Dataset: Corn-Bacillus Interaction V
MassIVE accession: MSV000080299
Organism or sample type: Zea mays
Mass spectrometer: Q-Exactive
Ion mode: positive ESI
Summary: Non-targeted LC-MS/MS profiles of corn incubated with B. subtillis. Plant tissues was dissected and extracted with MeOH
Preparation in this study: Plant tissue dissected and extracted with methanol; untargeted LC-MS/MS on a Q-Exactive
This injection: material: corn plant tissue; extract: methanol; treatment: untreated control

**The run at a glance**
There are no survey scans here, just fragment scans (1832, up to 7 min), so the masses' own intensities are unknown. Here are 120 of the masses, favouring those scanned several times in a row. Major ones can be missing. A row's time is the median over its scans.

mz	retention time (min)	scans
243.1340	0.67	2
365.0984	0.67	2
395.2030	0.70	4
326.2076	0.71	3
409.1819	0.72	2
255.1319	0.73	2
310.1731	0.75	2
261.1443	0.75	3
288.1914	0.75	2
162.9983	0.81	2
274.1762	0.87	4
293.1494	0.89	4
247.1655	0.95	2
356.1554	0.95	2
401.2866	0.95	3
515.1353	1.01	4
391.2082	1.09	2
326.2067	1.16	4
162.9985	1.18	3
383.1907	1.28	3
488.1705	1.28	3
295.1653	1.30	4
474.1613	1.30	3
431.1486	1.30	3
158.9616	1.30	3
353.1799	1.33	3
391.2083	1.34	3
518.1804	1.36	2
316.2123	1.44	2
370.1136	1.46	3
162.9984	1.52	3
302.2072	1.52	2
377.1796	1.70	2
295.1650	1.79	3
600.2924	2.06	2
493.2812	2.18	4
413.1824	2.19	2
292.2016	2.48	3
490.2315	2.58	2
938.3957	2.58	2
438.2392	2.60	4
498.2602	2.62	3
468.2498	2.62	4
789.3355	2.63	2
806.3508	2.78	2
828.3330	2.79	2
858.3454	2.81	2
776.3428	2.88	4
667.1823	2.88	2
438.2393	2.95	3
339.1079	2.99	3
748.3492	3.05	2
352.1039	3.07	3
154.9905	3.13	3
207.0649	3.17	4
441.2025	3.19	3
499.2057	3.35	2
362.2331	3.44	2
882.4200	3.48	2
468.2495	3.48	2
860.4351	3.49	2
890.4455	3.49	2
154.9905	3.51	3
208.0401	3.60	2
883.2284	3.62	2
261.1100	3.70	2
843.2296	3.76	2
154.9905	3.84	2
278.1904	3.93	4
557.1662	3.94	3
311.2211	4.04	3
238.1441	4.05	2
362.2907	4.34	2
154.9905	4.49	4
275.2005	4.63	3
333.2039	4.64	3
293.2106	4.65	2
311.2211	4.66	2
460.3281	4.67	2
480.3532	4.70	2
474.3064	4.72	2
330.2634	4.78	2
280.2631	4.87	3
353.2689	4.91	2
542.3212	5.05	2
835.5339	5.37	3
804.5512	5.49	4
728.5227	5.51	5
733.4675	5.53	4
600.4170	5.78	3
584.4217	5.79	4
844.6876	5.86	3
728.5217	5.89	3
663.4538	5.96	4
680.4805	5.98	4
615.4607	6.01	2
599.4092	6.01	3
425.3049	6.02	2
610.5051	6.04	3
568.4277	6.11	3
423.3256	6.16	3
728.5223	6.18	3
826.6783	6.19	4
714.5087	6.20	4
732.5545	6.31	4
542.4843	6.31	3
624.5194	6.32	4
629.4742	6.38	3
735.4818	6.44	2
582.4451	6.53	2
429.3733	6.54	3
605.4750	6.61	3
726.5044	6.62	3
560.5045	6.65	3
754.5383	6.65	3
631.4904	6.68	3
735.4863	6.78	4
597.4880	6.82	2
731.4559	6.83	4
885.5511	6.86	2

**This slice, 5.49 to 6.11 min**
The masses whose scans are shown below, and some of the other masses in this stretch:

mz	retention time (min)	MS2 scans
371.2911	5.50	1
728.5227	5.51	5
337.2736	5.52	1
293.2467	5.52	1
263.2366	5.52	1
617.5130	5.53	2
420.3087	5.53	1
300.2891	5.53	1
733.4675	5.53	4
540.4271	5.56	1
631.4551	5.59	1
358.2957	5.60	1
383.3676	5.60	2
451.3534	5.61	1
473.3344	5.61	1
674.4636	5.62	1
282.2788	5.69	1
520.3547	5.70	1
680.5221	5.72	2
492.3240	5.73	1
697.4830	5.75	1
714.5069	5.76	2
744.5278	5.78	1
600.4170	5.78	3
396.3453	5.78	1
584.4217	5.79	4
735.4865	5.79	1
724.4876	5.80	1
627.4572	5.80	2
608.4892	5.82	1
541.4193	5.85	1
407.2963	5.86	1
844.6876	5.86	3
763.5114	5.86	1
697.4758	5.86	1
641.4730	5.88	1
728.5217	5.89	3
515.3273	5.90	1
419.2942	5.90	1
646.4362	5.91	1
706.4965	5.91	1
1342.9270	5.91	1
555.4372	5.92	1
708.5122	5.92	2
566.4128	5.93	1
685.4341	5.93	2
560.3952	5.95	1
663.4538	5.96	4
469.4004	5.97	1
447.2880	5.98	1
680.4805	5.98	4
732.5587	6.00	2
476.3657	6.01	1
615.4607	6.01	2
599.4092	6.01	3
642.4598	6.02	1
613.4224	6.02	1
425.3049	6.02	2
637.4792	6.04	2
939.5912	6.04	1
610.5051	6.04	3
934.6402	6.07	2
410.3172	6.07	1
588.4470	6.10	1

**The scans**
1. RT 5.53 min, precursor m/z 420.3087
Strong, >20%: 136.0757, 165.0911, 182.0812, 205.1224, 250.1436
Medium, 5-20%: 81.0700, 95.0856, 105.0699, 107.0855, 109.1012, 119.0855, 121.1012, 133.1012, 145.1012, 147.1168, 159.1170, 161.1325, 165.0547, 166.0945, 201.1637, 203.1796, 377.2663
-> [M+H]+ of C25H41NO4. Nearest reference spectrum Tyr-C16:0, CCCCCCCCCCCCCCCC(=O)NC(Cc1ccc(O)cc1)C(=O)O; the fit is partial, so an isomer is as likely. Branching and double-bond position are not determined by this spectrum. (Organic acids and derivatives / Carboxylic acids and derivatives).
Peak assignments: 250.1436 C14H20NO3+; 205.1224 C13H17O2+; 203.1796 C15H23+; 201.1637 C15H21+; 182.0812 C9H12NO3+; 165.0911 C10H13O2+; 165.0547 C9H9O3+; 161.1325 C12H17+; 159.1170 C12H15+; 147.1168 C11H15+; 145.1012 C11H13+; 136.0757 C8H10NO+; 133.1012 C10H13+; 121.1012 C9H13+; 119.0855 C9H11+; 109.1012 C8H13+; 107.0855 C8H11+; 105.0699 C8H9+; 95.0856 C7H11+; 81.0700 C6H9+

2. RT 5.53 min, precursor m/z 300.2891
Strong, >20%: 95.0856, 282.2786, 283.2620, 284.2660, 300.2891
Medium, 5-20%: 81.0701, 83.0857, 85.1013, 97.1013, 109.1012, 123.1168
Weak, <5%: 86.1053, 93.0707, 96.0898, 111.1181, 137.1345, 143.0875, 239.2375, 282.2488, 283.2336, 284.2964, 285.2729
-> The ion is C18H38NO2+. (p = 1.00). Likely class: Organonitrogen compounds.
Peak assignments: 300.2891 C18H38NO2+ (precursor); 283.2620 C18H35O2+ loss of NH3; 282.2786 C18H36NO+ loss of H2O; 239.2375 C16H31O+ loss of C2H7NO; 123.1168 C9H15+; 109.1012 C8H13+; 97.1013 C7H13+; 95.0856 C7H11+; 85.1013 C6H13+; 83.0857 C6H11+; 81.0701 C6H9+

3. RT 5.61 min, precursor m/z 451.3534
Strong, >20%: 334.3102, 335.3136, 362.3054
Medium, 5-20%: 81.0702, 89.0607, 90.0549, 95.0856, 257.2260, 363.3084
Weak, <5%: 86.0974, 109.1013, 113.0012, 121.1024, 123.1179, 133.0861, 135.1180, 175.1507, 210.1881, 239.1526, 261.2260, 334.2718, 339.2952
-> Likely formula C26H46N2O4 ([M+H]+, ion C26H47N2O4+). (p = 0.95). Likely class: Carboxylic acids and derivatives.
Peak assignments: 362.3054 C23H40NO2+ loss of C3H7NO2; 334.3102 C22H40NO+; 257.2260 C19H29+; 109.1013 C8H13+; 95.0856 C7H11+; 90.0549 C3H8NO2+; 81.0702 C6H9+

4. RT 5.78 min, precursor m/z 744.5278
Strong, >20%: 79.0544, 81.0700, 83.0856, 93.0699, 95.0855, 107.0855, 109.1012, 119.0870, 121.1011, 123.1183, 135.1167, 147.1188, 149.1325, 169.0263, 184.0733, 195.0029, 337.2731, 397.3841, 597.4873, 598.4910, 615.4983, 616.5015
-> Low-mass fragments fit 149.1325 C11H17+, 135.1167 C10H15+, 121.1011 C9H13+, 109.1012 C8H13+, 107.0855 C8H11+, 95.0855 C7H11+, 93.0699 C7H9+, 83.0856 C6H11+, 81.0700 C6H9+, 79.0544 C6H7+. Formula: undetermined. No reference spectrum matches.

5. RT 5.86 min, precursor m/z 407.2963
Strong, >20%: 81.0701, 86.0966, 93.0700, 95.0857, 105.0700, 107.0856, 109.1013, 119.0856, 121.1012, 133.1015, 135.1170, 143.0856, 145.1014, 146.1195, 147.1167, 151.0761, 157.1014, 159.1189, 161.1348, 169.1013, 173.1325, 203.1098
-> Low-mass fragments fit 173.1325 C13H17+, 169.1013 C13H13+, 157.1014 C12H13+, 151.0761 C9H11O2+, 147.1167 C11H15+, 145.1014 C11H13+, 143.0856 C11H11+, 135.1170 C10H15+, 133.1015 C10H13+, 121.1012 C9H13+, 119.0856 C9H11+, 109.1013 C8H13+, 107.0856 C8H11+, 105.0700 C8H9+, 95.0857 C7H11+, 93.0700 C7H9+, 86.0966 C5H12N+, 81.0701 C6H9+. Often a marker: 86.0966 (leucine or isoleucine immonium); isomers are possible. Formula: undetermined. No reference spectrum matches.

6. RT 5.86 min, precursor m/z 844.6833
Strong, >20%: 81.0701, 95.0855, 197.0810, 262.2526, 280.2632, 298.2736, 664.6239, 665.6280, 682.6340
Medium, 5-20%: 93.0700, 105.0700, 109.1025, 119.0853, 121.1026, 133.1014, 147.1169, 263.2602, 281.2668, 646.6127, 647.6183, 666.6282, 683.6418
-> Tentatively the lipid HexCer 42:1;O4 (C48H93NO10, [M+H]+). (p = 0.61).
Peak assignments: 682.6340 C42H84NO5+; 664.6239 C42H82NO4+; 646.6127 C42H80NO3+; 298.2736 C18H36NO2+; 280.2632 C18H34NO+; 262.2526 C18H32N+; 197.0810 C10H13O4+; 147.1169 C11H15+; 133.1014 C10H13+; 119.0853 C9H11+; 105.0700 C8H9+; 95.0855 C7H11+; 93.0700 C7H9+; 81.0701 C6H9+

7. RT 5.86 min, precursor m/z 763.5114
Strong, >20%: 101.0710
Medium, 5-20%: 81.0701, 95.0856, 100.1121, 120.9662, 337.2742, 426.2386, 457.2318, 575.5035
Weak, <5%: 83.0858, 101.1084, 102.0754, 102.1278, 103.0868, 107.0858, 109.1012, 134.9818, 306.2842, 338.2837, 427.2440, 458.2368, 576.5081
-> Low-mass fragments fit 101.0710 C4H9N2O+, 100.1121 C6H14N+, 95.0856 C7H11+, 81.0701 C6H9+. Formula: undetermined. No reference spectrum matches.

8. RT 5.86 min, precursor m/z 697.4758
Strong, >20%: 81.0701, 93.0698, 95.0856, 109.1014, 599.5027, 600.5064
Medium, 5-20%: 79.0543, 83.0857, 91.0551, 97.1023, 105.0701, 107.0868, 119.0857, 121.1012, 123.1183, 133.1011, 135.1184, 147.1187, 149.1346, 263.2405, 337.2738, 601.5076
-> Tentatively the lipid PA 36:4 (C39H69O8P, [M+H]+). (p = 0.57).
Peak assignments: 599.5027 C39H67O4+ loss of H3PO4; 337.2738 C21H37O3+; 133.1011 C10H13+; 121.1012 C9H13+; 119.0857 C9H11+; 109.1014 C8H13+; 105.0701 C8H9+; 95.0856 C7H11+; 93.0698 C7H9+; 91.0551 C7H7+; 83.0857 C6H11+; 81.0701 C6H9+; 79.0543 C6H7+

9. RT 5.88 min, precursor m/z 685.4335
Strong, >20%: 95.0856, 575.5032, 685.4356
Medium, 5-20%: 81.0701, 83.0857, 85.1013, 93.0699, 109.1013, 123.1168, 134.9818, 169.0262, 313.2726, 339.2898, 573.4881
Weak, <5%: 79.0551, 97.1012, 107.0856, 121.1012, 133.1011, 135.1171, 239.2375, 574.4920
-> Best ion formula, uncertain: C42H63NaO4P+. (p = 0.87). Likely class: Organic phosphoric acids and derivatives. Another ion of the same compound would help confirm this.
Peak assignments: 685.4356 C42H63NaO4P+ (precursor); 239.2375 C16H31O+; 135.1171 C10H15+; 134.9818 CH5NaO4P+; 133.1011 C10H13+; 123.1168 C9H15+; 121.1012 C9H13+; 109.1013 C8H13+; 107.0856 C8H11+; 97.1012 C7H13+; 95.0856 C7H11+; 93.0699 C7H9+; 85.1013 C6H13+; 83.0857 C6H11+; 81.0701 C6H9+; 79.0551 C6H7+

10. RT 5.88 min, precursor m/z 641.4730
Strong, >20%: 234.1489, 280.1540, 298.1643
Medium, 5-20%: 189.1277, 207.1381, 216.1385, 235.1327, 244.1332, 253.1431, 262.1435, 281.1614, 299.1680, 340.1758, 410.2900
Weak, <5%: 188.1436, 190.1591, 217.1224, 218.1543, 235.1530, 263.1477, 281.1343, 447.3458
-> Best ion formula, uncertain: C35H65N2O8+. (p = 0.67).
Peak assignments: 410.2900 C23H40NO5+; 340.1758 C17H26NO6+; 298.1643 C15H24NO5+; 281.1614 C15H23NO4+•; 280.1540 C15H22NO4+; 262.1435 C15H20NO3+; 253.1431 C14H21O4+; 244.1332 C15H18NO2+; 235.1327 C14H19O3+; 234.1489 C14H20NO2+; 217.1224 C14H17O2+; 216.1385 C14H18NO+; 207.1381 C13H19O2+; 190.1591 C13H20N+; 189.1277 C13H17O+

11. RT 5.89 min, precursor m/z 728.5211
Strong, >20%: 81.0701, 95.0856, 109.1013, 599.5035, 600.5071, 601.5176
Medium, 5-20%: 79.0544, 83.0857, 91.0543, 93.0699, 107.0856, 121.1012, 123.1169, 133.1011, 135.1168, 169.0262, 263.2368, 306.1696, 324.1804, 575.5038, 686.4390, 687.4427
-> Likely CCCCCC=CCC=CCCCCCCCC(=O)OCC(COP(=O)(O)OC)OC(=O)CCCCCCCC=CCC=CCCCCC or a close isomer (C40H71O8P, [M+NH4]+). (p = 0.71).
Peak assignments: 601.5176 C39H69O4+; 599.5035 C39H67O4+; 575.5038 C37H67O4+; 324.1804 C17H26NO5+; 306.1696 C17H24NO4+; 263.2368 C18H31O+; 169.0262 C4H10O5P+; 135.1168 C10H15+; 133.1011 C10H13+; 123.1169 C9H15+; 121.1012 C9H13+; 109.1013 C8H13+; 107.0856 C8H11+; 95.0856 C7H11+; 93.0699 C7H9+; 91.0543 C7H7+; 83.0857 C6H11+; 81.0701 C6H9+; 79.0544 C6H7+

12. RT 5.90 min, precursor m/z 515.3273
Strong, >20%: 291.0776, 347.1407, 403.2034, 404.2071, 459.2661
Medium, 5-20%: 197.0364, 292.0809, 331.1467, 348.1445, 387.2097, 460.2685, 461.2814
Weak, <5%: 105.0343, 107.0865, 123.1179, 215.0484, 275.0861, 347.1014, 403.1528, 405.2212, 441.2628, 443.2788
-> Likely formula C31H47O4P ([M+H]+, ion C31H48O4P+). (p = 0.89).
Structure candidates for C31H47O4P [M+H]+, most likely first: CC(=O)CP(=O)(Oc1ccc(C(C)(C)C)cc1C(C)(C)C)Oc1ccc(C(C)(C)C)cc1C(C)(C)C (in silico): 6%; CC(C)(C)c1cc2c(c(C(C)(C)C)c1)OP(=O)(O)Oc1c(cc(C(C)(C)C)cc1C(C)(C)C)CCC2: 6%; not listed: 88%
Peak assignments: 461.2814 C27H42O4P+ loss of C4H6; 459.2661 C27H40O4P+ loss of C4H8; 405.2212 C23H34O4P+; 403.2034 C23H32O4P+; 387.2097 C23H32O3P+; 347.1407 C19H24O4P+; 331.1467 C19H24O3P+; 291.0776 C15H16O4P+; 197.0364 C9H10O3P+

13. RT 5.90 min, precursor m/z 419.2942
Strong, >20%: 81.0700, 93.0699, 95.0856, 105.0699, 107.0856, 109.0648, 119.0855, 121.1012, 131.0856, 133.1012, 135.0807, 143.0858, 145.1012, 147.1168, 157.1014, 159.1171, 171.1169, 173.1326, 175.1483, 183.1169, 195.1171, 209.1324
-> Level 4: C29H39O2+.
Peak assignments: 209.1324 C16H17+; 195.1171 C15H15+; 183.1169 C14H15+; 175.1483 C13H19+; 173.1326 C13H17+; 171.1169 C13H15+; 159.1171 C12H15+; 157.1014 C12H13+; 147.1168 C11H15+; 145.1012 C11H13+; 143.0858 C11H11+; 135.0807 C9H11O+; 133.1012 C10H13+; 131.0856 C10H11+; 121.1012 C9H13+; 119.0855 C9H11+; 109.0648 C7H9O+; 107.0856 C8H11+; 105.0699 C8H9+; 95.0856 C7H11+; 93.0699 C7H9+; 81.0700 C6H9+

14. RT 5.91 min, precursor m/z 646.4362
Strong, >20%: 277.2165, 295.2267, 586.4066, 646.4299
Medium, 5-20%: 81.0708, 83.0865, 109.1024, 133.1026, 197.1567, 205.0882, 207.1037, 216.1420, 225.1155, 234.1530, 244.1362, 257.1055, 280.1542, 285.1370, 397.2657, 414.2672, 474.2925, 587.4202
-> Low-mass fragments fit 83.0865 C6H11+, 81.0708 C6H9+. Formula: undetermined. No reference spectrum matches.

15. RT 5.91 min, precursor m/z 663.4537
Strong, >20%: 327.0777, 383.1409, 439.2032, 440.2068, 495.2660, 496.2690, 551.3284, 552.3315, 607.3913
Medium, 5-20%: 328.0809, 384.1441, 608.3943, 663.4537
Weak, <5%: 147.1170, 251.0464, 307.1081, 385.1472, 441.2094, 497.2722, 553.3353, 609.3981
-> Neutral formula C42H63O4P ([M+H]+); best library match Tris(2,4-di-tert-butylphenyl)phosphate, SMILES CC(C)(C)c1ccc(OP(=O)(Oc2ccc(C(C)(C)C)cc2C(C)(C)C)Oc2ccc(C(C)(C)C)cc2C(C)(C)C)c(C(C)(C)C)c1. No standard was run, so an isomer is possible. Belongs to Organic acids and derivatives / Organic phosphoric acids and derivatives.
Peak assignments: 663.4537 C42H64O4P+ (precursor); 607.3913 C38H56O4P+ loss of C4H8; 551.3284 C34H48O4P+; 495.2660 C30H40O4P+; 439.2032 C26H32O4P+; 383.1409 C22H24O4P+; 327.0777 C18H16O4P+

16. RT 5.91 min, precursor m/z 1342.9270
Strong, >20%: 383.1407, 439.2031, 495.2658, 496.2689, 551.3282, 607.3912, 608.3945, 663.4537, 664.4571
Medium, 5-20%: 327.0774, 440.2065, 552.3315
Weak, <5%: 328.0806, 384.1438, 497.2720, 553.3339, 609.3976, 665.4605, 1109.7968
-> Elutes with scan 15, and the two masses fit one molecule, C42H63O4P, as [M+H]+ there and [2M+NH4]+ here. That would make the ion C84H130NO8P2+.

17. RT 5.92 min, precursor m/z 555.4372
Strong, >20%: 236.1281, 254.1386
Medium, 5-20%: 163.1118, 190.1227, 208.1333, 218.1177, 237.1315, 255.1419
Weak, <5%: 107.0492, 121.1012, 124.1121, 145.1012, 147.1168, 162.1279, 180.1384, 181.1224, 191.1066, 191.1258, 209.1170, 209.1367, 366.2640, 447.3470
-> Best ion formula, uncertain: C31H59N2O6+. (p = 0.57).
Peak assignments: 254.1386 C13H20NO4+; 236.1281 C13H18NO3+; 218.1177 C13H16NO2+; 208.1333 C12H18NO2+; 190.1227 C12H16NO+; 163.1118 C11H15O+; 162.1279 C11H16N+; 107.0492 C7H7O+

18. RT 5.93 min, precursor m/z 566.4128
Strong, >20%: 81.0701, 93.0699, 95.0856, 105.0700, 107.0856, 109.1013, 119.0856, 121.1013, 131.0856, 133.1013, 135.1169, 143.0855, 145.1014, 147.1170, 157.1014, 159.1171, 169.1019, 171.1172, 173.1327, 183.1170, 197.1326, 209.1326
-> Low-mass fragments fit 173.1327 C13H17+, 171.1172 C13H15+, 169.1019 C13H13+, 159.1171 C12H15+, 157.1014 C12H13+, 147.1170 C11H15+, 145.1014 C11H13+, 143.0855 C11H11+, 135.1169 C10H15+, 133.1013 C10H13+, 131.0856 C10H11+, 121.1013 C9H13+, 119.0856 C9H11+, 109.1013 C8H13+, 107.0856 C8H11+, 105.0700 C8H9+, 95.0856 C7H11+, 93.0699 C7H9+, 81.0701 C6H9+. Formula: undetermined. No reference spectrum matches.

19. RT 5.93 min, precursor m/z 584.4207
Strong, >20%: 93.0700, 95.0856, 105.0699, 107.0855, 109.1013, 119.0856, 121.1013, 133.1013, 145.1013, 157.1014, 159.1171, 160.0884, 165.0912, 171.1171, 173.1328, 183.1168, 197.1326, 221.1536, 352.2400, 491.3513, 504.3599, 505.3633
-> Low-mass fragments fit 173.1328 C13H17+, 171.1171 C13H15+, 159.1171 C12H15+, 157.1014 C12H13+, 145.1013 C11H13+, 133.1013 C10H13+, 121.1013 C9H13+, 119.0856 C9H11+, 109.1013 C8H13+, 107.0855 C8H11+, 105.0699 C8H9+, 95.0856 C7H11+, 93.0700 C7H9+. Formula: undetermined. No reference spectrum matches.

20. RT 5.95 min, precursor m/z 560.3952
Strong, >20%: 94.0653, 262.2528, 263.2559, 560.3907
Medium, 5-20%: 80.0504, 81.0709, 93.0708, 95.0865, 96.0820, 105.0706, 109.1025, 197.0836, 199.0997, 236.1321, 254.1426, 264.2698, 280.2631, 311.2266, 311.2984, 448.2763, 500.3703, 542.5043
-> Best ion formula, uncertain: C31H55NNaO6+. A better scan would help confirm this. (p = 0.76).
Peak assignments: 560.3907 C31H55NNaO6+ (precursor); 500.3703 C29H51NNaO4+ loss of C2H4O2; 280.2631 C18H34NO+; 264.2698 C18H34N+; 262.2528 C18H32N+; 105.0706 C8H9+; 95.0865 C7H11+; 94.0653 C6H8N+; 93.0708 C7H9+; 81.0709 C6H9+; 80.0504 C5H6N+

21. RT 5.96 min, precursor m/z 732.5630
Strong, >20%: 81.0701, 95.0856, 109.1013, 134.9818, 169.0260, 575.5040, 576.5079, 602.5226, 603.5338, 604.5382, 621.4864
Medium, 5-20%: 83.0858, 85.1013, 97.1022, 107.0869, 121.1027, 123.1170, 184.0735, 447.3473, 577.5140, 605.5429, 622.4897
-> Low-mass fragments fit 123.1170 C9H15+, 109.1013 C8H13+, 97.1022 C7H13+, 95.0856 C7H11+, 85.1013 C6H13+, 83.0858 C6H11+, 81.0701 C6H9+. Formula: undetermined. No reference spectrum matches.

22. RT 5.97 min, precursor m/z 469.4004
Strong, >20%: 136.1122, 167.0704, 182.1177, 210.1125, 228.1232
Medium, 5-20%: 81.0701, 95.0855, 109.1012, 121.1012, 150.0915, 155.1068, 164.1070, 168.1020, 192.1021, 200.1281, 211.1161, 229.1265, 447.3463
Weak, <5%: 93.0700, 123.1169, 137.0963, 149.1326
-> Low-mass fragments fit 136.1122 C9H14N+, 121.1012 C9H13+, 109.1012 C8H13+, 95.0855 C7H11+, 81.0701 C6H9+. Formula candidates: C27H53N2O4+ 0.42. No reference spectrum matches.

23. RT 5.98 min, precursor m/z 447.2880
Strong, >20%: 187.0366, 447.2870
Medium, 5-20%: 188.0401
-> Likely formula C28H40O3 ([M+Na]+, ion C28H40NaO3+). (p = 0.91).
Peak assignments: 447.2870 C28H40NaO3+ (precursor); 187.0366 C9H8NaO3+

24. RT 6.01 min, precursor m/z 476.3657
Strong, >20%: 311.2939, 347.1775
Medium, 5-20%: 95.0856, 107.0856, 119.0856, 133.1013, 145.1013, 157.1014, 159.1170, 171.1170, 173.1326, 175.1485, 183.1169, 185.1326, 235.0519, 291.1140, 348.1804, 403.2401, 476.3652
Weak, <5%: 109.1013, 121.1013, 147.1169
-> Low-mass fragments fit 173.1326 C13H17+, 171.1170 C13H15+, 159.1170 C12H15+, 157.1014 C12H13+, 145.1013 C11H13+, 133.1013 C10H13+, 119.0856 C9H11+, 107.0856 C8H11+, 95.0856 C7H11+. Formula: undetermined. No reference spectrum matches.

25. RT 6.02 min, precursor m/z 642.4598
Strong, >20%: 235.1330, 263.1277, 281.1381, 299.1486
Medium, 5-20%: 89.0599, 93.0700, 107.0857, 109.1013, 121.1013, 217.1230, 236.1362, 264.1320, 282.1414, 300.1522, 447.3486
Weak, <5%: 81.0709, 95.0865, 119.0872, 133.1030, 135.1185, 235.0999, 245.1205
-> Best ion formula, uncertain: C35H64NO9+. Another ion of the same compound would help confirm this. (p = 0.63).
Peak assignments: 447.3486 C28H47O4+; 299.1486 C15H23O6+; 281.1381 C15H21O5+; 263.1277 C15H19O4+; 235.1330 C14H19O3+; 217.1230 C14H17O2+; 121.1013 C9H13+; 109.1013 C8H13+; 107.0857 C8H11+; 95.0865 C7H11+; 93.0700 C7H9+

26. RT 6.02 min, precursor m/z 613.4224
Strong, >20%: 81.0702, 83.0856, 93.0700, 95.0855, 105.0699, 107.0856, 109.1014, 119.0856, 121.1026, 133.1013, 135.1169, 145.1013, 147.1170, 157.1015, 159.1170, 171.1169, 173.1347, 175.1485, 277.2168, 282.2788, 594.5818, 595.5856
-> Best ion formula, uncertain: C41H57O4+. (p = 0.72).
Peak assignments: 277.2168 C18H29O2+; 175.1485 C13H19+; 171.1169 C13H15+; 159.1170 C12H15+; 157.1015 C12H13+; 147.1170 C11H15+; 145.1013 C11H13+; 135.1169 C10H15+; 133.1013 C10H13+; 119.0856 C9H11+; 109.1014 C8H13+; 107.0856 C8H11+; 105.0699 C8H9+; 95.0855 C7H11+; 93.0700 C7H9+; 83.0856 C6H11+; 81.0702 C6H9+

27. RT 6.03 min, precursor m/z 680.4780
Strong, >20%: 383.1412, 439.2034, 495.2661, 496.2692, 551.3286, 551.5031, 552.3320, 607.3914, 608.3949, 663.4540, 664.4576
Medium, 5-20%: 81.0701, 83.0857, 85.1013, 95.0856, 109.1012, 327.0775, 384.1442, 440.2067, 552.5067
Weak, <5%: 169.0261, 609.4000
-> Elutes with scan 15, and together they fit one molecule, C42H63O4P, as [M+H]+ there and [M+NH4]+ here. That would make the ion C42H67NO4P+.
Peak assignments: 664.4576 C42H65O4P+•; 663.4540 C42H64O4P+ loss of NH3; 607.3914 C38H56O4P+ loss of C4H11N; 551.5031 C38H65NO+•; 551.3286 C34H48O4P+; 495.2661 C30H40O4P+; 439.2034 C26H32O4P+; 383.1412 C22H24O4P+; 327.0775 C18H16O4P+; 109.1012 C8H13+; 95.0856 C7H11+; 85.1013 C6H13+; 83.0857 C6H11+; 81.0701 C6H9+

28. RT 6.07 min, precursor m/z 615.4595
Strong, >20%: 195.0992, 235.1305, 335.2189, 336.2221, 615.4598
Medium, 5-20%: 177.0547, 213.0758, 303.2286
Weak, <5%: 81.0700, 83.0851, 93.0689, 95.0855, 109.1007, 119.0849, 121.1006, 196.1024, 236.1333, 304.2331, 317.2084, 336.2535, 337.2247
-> Likely formula C36H64O6 ([M+Na]+, ion C36H64NaO6+). (p = 0.92). Likely class: Fatty Acyls.
Peak assignments: 615.4598 C36H64NaO6+ (precursor); 335.2189 C18H32NaO4+; 303.2286 C18H32NaO2+; 235.1305 C12H20NaO3+; 213.0758 C10H13O5+; 195.0992 C9H16NaO3+; 177.0547 C10H9O3+

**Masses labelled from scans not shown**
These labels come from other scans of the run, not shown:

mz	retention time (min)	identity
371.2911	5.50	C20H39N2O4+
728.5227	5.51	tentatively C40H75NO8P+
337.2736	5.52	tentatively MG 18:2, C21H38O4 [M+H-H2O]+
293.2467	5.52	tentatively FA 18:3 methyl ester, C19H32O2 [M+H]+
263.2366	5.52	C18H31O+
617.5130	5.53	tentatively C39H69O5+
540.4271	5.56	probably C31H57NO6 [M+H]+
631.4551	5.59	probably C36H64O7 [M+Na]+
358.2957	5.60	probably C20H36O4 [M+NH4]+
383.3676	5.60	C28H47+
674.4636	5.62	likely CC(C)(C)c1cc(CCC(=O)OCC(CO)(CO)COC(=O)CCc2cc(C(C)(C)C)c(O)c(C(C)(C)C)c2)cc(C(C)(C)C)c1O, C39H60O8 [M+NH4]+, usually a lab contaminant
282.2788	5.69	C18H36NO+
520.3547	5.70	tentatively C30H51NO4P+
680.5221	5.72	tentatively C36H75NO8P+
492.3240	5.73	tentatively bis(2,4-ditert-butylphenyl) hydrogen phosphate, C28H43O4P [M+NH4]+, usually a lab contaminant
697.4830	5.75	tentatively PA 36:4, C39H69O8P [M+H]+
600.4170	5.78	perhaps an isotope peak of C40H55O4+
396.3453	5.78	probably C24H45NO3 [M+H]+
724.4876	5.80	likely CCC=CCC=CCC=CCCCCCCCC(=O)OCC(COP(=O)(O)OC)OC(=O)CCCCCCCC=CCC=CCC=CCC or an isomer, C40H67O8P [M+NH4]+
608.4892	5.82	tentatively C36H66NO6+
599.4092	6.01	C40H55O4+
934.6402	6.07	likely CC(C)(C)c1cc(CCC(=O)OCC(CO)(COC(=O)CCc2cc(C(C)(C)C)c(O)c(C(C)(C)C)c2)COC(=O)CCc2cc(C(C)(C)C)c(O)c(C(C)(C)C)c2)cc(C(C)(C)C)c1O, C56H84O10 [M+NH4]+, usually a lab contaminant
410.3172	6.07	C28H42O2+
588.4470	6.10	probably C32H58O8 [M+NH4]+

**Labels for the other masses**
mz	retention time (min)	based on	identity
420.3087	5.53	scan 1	tentatively Tyr-C16:0 or an isomer, C25H41NO4 [M+H]+
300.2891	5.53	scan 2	C18H38NO2+
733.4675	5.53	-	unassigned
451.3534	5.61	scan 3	probably C26H46N2O4 [M+H]+
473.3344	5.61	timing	probably [M+Na]+ of the molecule that gives 451.3534 (C26H46N2O4)
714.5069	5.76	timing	probably [M+NH4]+ of the molecule that gives 697.4830 (tentatively PA 36:4)
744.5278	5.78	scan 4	unassigned
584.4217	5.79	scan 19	unassigned
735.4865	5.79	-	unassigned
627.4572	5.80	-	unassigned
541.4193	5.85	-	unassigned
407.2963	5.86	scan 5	unassigned
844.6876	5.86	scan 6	tentatively HexCer 42:1;O4, C48H93NO10 [M+H]+
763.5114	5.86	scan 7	unassigned
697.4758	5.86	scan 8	tentatively PA 36:4, C39H69O8P [M+H]+
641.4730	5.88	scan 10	tentatively C35H65N2O8+
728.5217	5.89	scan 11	likely CCCCCC=CCC=CCCCCCCCC(=O)OCC(COP(=O)(O)OC)OC(=O)CCCCCCCC=CCC=CCCCCC or an isomer, C40H71O8P [M+NH4]+
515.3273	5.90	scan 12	probably C31H47O4P [M+H]+
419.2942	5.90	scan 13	C29H39O2+
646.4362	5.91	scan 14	unassigned
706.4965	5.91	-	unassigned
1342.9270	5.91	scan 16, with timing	probably [2M+NH4]+ of the molecule that gives 663.4538 (putatively Tris(2,4-di-tert-butylphenyl)phosphate), usually a lab contaminant
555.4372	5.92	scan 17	tentatively C31H59N2O6+
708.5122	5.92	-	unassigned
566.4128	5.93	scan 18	unassigned
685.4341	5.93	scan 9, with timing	probably [M+Na]+ of the molecule that gives 663.4538 (putatively Tris(2,4-di-tert-butylphenyl)phosphate), usually a lab contaminant
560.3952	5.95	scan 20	tentatively C31H55NNaO6+
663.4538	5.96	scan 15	putatively Tris(2,4-di-tert-butylphenyl)phosphate, C42H63O4P [M+H]+, usually a lab contaminant
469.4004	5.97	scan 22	unassigned
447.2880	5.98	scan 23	probably C28H40O3 [M+Na]+
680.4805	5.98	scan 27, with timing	probably [M+NH4]+ of the molecule that gives 663.4538 (putatively Tris(2,4-di-tert-butylphenyl)phosphate), usually a lab contaminant
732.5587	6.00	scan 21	unassigned
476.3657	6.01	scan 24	unassigned
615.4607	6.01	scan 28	probably C36H64O6 [M+Na]+
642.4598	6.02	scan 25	tentatively C35H64NO9+
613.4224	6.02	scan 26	tentatively C41H57O4+
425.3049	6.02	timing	probably [M+H]+ of the molecule that gives 447.2880 (C28H40O3)
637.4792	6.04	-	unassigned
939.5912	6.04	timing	probably [M+Na]+ of the molecule that gives 934.6402 (C56H84O10), usually a lab contaminant
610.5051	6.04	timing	probably [M+NH4]+ of the molecule that gives 615.4607 (C36H64O6)

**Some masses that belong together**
- At 5.61 min, 2 masses probably come from one molecule, C26H46N2O4: 451.3534 [M+H]+ and 473.3344 [M+Na]+.
- At 5.75 min, 2 masses probably come from one molecule, tentatively PA 36:4 (C39H69O8P): 697.4830 [M+H]+ and 714.5069 [M+NH4]+.
- At 5.96 min, 4 masses probably come from one molecule, putatively Tris(2,4-di-tert-butylphenyl)phosphate (C42H63O4P), usually a lab contaminant: 663.4538 [M+H]+, 685.4341 [M+Na]+, 680.4805 [M+NH4]+ and 1342.9270 [2M+NH4]+.
- At 5.98 min, 2 masses probably come from one molecule, C28H40O3: 447.2880 [M+Na]+ and 425.3049 [M+H]+.
- At 6.01 min, 2 masses probably come from one molecule, C36H64O6: 615.4607 [M+Na]+ and 610.5051 [M+NH4]+.
- At 6.07 min, 2 masses probably come from one molecule, likely CC(C)(C)c1cc(CCC(=O)OCC(CO)(COC(=O)CCc2cc(C(C)(C)C)c(O)c(C(C)(C)C)c2)COC(=O)CCc2cc(C(C)(C)C)c(O)c(C(C)(C)C)c2)cc(C(C)(C)C)c1O (C56H84O10), usually a lab contaminant: 934.6402 [M+NH4]+ and 939.5912 [M+Na]+.